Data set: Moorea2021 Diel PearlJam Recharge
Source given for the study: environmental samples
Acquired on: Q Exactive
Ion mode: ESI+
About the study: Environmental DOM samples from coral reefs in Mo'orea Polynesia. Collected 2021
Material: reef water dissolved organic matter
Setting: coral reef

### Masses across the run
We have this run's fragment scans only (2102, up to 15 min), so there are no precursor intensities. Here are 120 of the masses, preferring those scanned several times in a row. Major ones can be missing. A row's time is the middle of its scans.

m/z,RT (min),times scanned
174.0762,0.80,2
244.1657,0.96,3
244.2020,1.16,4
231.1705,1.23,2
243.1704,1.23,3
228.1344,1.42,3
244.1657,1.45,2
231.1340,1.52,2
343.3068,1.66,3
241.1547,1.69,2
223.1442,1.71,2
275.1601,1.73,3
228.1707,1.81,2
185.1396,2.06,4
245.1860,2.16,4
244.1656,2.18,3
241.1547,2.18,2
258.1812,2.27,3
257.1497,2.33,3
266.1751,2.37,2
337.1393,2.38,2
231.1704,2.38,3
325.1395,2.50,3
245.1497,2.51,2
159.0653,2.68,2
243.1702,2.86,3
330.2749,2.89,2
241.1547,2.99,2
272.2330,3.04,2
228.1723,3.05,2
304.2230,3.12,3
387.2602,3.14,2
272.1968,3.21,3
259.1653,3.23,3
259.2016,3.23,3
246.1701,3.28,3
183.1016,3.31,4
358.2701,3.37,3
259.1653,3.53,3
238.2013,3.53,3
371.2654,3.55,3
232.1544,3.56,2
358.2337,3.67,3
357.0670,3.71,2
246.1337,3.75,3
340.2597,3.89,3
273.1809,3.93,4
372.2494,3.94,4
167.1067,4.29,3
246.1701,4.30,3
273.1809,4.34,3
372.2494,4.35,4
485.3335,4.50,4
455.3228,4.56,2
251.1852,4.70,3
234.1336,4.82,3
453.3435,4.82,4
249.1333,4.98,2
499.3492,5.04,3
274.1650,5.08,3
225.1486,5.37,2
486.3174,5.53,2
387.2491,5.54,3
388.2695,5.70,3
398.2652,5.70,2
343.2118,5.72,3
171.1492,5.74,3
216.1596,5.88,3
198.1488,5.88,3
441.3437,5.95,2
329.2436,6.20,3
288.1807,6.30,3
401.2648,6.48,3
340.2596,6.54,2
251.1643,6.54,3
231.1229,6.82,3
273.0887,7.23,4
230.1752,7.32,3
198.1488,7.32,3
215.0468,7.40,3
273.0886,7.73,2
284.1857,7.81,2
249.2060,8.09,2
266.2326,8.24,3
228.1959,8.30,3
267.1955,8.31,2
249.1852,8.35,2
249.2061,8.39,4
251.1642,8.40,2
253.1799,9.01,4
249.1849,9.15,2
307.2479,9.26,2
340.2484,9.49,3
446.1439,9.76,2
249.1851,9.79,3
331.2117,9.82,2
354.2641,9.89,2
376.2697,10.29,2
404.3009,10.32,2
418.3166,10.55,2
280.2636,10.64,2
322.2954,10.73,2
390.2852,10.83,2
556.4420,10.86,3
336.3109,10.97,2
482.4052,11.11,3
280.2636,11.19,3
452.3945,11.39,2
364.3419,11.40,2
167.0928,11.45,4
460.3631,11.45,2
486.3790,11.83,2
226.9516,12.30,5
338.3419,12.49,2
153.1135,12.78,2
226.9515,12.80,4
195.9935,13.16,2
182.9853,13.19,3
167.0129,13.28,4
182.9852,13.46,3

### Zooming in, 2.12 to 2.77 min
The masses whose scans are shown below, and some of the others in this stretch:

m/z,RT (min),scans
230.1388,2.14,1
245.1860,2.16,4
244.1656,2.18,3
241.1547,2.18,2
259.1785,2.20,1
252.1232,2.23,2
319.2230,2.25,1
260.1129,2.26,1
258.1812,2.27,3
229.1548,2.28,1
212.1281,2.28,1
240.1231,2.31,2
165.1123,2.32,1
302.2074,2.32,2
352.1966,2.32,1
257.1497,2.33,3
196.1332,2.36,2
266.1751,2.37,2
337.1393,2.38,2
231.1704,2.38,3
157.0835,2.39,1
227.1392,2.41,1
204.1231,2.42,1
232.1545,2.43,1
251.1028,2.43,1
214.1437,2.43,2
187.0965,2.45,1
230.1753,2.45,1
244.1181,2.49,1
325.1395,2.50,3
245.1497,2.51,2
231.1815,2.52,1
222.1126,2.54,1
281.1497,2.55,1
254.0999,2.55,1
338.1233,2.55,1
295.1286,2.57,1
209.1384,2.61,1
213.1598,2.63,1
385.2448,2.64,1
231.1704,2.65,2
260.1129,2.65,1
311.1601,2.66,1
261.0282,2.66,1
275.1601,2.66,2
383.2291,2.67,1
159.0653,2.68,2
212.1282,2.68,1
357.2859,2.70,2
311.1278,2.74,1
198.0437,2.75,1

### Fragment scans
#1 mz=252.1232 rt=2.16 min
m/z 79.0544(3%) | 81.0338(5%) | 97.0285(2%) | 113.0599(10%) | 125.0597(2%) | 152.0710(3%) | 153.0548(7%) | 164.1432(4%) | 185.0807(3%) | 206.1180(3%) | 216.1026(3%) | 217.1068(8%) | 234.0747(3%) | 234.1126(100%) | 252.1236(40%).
Peaks explained: 234.1126 C13H16NO3+, 153.0548 C8H9O3+, 113.0599 C6H9O2+. Ion C13H18NO4+, likely [M+H]+ of C13H17NO4; structure open.

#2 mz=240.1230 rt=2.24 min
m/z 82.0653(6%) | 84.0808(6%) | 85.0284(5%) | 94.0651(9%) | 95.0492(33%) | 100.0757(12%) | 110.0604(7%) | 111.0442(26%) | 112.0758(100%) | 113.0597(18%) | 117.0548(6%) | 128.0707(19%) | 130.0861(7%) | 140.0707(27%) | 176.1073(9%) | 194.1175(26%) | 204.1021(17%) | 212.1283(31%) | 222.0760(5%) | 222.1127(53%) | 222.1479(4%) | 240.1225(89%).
Assigned ions: 222.1127 C12H16NO3+, 112.0758 C6H10NO+, 95.0492 C6H7O+. The ion is C12H18NO4+.

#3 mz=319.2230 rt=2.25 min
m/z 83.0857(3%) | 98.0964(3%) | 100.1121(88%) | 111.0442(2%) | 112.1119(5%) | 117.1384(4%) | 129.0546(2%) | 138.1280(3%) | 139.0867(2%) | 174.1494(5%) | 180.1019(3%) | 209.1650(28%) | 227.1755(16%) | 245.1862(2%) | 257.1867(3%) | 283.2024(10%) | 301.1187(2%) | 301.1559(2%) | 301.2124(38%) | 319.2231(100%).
Ion C15H31N2O5+, likely [M+H]+ of C15H30N2O5; structure open.
Possible structures for C15H30N2O5 [M+H]+ (probability): 0.13 NCCCCCCNC(=O)CCCCC(=O)OCC(O)CO (in silico); 0.87 none of these

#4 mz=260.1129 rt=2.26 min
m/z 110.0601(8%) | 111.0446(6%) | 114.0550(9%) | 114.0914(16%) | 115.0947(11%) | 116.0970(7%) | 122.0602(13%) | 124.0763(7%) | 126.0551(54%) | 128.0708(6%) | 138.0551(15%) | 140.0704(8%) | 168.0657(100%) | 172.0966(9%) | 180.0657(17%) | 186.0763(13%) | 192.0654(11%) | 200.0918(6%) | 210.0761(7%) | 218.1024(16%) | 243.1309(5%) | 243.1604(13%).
The ion is C11H18NO6+.

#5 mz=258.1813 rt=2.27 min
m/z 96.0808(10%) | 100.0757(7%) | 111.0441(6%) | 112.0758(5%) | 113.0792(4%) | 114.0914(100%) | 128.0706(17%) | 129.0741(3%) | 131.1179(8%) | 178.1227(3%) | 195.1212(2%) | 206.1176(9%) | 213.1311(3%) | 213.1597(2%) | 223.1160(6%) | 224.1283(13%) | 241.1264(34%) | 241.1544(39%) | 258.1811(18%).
Ion C12H24N3O3+, likely [M+H]+ of C12H23N3O3; structure open. Class: Fatty Acyls.
Possible structures for C12H23N3O3 [M+H]+ (probability): 0.18 NC(=O)CCCCCNC(=O)CCCCC(N)=O (in silico); 0.82 none of these

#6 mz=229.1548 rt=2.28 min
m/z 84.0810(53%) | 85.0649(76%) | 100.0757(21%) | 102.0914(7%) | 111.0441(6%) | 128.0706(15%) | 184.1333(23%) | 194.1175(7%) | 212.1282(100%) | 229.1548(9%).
Assigned ions: 212.1282 C11H18NO3+, 85.0649 C5H9O+, 84.0810 C5H10N+. The ion is C11H21N2O3+.

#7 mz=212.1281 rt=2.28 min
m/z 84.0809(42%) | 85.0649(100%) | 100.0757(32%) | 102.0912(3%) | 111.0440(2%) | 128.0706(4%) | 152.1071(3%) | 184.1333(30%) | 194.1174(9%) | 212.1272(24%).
Fragments: 194.1174 C11H16NO2+, 184.1333 C10H18NO2+, 100.0757 C5H10NO+, 85.0649 C5H9O+, 84.0809 C5H10N+. The ion is C11H18NO3+.

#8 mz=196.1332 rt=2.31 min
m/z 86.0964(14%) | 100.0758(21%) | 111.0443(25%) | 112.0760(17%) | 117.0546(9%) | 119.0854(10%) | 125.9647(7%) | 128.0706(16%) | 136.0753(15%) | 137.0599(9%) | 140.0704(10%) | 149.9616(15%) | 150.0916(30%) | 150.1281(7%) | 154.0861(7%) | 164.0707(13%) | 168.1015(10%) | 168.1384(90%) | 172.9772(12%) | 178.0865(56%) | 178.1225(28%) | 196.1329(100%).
The ion is C11H18NO2+. Possibly formed in the source.

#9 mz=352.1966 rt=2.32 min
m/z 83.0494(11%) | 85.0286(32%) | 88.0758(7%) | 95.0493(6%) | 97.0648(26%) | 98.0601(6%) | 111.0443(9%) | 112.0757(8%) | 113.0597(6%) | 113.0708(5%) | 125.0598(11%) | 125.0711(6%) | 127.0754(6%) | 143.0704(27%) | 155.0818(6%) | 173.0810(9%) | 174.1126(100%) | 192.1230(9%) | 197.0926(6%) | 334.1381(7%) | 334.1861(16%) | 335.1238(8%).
Ion formula probably C15H30NO8+.

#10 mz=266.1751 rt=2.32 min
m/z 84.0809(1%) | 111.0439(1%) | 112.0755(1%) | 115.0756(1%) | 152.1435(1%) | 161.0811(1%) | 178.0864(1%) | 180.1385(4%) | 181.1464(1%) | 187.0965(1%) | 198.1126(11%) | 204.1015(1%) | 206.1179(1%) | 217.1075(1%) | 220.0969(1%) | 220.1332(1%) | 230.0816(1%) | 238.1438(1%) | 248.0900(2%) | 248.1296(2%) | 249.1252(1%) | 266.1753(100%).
Ion formula probably C15H24NO3+. A better scan would help confirm this.

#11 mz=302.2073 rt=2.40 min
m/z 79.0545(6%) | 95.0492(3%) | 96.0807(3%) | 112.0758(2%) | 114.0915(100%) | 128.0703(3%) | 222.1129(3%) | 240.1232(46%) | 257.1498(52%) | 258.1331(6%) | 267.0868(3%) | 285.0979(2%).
Tentative formulas, best first: C14H28N3O4+ 0.31. Mass differences fit C2H7N to 257.1498. Low-mass fragments fit 114.0915 C6H12NO+, 79.0545 C6H7+.

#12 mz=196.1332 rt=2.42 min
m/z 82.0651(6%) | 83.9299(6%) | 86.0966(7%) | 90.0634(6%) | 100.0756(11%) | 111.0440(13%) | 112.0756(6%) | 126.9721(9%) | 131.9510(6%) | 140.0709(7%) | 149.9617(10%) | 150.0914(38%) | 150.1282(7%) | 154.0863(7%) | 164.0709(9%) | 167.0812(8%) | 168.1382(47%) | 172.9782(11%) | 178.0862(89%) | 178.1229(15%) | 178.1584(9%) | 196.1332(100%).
The ion is C11H18NO2+. Possibly formed in the source.

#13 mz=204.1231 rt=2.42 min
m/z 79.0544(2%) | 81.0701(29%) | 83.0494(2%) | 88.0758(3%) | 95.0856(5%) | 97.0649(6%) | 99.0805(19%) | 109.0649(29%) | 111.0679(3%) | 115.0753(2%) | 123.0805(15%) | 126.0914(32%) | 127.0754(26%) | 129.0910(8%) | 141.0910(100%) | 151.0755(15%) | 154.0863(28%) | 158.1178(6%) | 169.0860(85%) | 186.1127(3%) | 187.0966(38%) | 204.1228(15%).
The ion is C9H18NO4+.

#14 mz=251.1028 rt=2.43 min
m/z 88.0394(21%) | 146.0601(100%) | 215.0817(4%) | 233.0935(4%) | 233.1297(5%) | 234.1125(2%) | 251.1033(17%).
Peaks explained: 215.0817 C12H11N2O2+, 146.0601 C9H8NO+, 88.0394 C3H6NO2+. Ion C12H15N2O4+, likely [M+H]+ of C12H14N2O4; structure open.
Possible structures for C12H14N2O4 [M+H]+ (probability): 0.10 COC(=O)C(N)CC1(O)C(=O)Nc2ccccc21 (in silico); 0.90 none of these

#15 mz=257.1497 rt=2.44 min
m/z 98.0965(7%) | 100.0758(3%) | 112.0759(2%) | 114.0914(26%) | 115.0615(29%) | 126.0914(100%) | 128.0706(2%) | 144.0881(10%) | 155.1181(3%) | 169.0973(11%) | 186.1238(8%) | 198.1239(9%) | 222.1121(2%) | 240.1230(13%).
Ion formula probably C12H21N2O4+.

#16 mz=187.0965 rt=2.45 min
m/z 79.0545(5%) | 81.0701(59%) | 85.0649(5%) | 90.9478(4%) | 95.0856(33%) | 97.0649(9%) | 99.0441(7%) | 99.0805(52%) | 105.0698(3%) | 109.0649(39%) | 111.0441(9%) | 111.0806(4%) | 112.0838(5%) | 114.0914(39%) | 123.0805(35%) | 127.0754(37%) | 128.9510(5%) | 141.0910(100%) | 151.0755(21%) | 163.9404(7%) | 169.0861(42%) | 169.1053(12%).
Ion C9H15O4+, likely [M+H]+ of C9H14O4; structure open.

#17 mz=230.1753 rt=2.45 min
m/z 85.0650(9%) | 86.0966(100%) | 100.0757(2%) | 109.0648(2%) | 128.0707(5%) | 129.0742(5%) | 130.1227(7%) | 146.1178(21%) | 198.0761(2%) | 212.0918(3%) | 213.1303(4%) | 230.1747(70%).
Assigned product ions: 146.1178 C7H16NO2+, 130.1227 C7H16NO+, 86.0966 C5H12N+, 85.0650 C5H9O+. The ion is C12H24NO3+.

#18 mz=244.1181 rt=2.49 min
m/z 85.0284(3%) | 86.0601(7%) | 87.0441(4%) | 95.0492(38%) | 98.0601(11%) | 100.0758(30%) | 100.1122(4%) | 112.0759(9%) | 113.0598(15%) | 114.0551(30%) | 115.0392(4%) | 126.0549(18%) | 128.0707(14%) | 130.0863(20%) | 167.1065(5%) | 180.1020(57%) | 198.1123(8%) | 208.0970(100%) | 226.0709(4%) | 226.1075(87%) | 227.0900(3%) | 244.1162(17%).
Assigned ions: 226.1075 C11H16NO4+, 208.0970 C11H14NO3+, 180.1020 C10H14NO2+. The ion is C11H18NO5+.

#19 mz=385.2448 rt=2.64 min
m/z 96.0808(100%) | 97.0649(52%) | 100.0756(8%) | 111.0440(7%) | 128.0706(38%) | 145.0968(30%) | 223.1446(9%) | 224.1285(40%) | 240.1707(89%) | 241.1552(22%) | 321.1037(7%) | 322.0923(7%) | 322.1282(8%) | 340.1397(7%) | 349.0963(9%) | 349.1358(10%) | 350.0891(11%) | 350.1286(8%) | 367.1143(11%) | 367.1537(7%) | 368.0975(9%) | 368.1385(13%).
Fragments: 240.1707 C12H22N3O2+, 96.0808 C6H10N+. Ion C18H33N4O5+, likely [M+H]+ of C18H32N4O5; structure open.

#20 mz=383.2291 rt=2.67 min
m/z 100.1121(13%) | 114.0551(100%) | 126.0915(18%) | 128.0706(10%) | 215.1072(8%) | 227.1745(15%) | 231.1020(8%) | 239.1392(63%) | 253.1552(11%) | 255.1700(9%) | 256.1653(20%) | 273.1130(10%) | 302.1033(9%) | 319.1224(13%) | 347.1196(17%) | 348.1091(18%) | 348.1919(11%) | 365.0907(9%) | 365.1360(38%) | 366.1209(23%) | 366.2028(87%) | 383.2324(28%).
Assigned product ions: 366.2028 C18H28N3O5+, 239.1392 C12H19N2O3+, 114.0551 C5H8NO2+. The ion is C18H31N4O5+.

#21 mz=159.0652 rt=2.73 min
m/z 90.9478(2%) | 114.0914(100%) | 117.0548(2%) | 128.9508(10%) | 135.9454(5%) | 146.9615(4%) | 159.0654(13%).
The ion is C7H11O4+. A better scan would help confirm this. Some main peaks are unassigned, so the spectrum may be mixed.

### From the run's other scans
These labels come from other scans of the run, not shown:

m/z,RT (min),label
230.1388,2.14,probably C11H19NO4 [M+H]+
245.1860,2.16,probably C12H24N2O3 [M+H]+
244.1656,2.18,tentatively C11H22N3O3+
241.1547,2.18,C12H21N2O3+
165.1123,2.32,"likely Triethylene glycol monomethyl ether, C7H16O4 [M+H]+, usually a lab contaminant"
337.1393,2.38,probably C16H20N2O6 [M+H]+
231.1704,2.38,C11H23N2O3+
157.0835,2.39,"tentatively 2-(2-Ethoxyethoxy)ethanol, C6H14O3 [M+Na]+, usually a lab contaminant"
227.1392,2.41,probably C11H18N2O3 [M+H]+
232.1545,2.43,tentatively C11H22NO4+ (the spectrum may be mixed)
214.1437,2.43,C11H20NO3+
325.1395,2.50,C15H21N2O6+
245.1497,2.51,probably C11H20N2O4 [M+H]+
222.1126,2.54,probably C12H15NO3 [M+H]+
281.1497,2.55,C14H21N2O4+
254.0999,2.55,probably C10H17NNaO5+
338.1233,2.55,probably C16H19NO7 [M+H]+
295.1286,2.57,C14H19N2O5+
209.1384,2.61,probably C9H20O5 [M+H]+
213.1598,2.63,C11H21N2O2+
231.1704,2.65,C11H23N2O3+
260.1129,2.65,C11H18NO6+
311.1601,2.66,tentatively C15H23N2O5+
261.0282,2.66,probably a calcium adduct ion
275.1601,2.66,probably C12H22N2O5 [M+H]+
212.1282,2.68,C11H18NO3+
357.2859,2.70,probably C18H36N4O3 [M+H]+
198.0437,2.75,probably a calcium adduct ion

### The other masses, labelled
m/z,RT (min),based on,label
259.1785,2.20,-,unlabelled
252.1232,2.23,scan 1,probably C13H17NO4 [M+H]+
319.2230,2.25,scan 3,probably C15H30N2O5 [M+H]+
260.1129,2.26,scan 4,C11H18NO6+
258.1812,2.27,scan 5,probably C12H23N3O3 [M+H]+
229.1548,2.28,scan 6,C11H21N2O3+
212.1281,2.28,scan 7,C11H18NO3+
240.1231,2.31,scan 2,C12H18NO4+
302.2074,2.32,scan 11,unlabelled
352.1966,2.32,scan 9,tentatively C15H30NO8+
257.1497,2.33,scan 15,tentatively C12H21N2O4+
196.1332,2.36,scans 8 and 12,C11H18NO2+
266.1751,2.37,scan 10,tentatively C15H24NO3+
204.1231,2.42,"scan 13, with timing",probably [M+NH4]+ of the molecule that gives 187.0965 (C9H14O4)
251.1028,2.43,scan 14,probably C12H14N2O4 [M+H]+
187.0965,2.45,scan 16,probably C9H14O4 [M+H]+
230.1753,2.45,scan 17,C12H24NO3+
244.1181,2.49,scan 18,C11H18NO5+
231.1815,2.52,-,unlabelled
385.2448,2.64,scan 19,probably C18H32N4O5 [M+H]+
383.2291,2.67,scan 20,C18H31N4O5+
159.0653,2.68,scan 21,probably C7H11O4+ (the spectrum may be mixed)
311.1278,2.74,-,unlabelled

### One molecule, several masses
- At 2.45 min, 2 masses probably come from one molecule, C9H14O4: 187.0965 [M+H]+ and 204.1231 [M+NH4]+.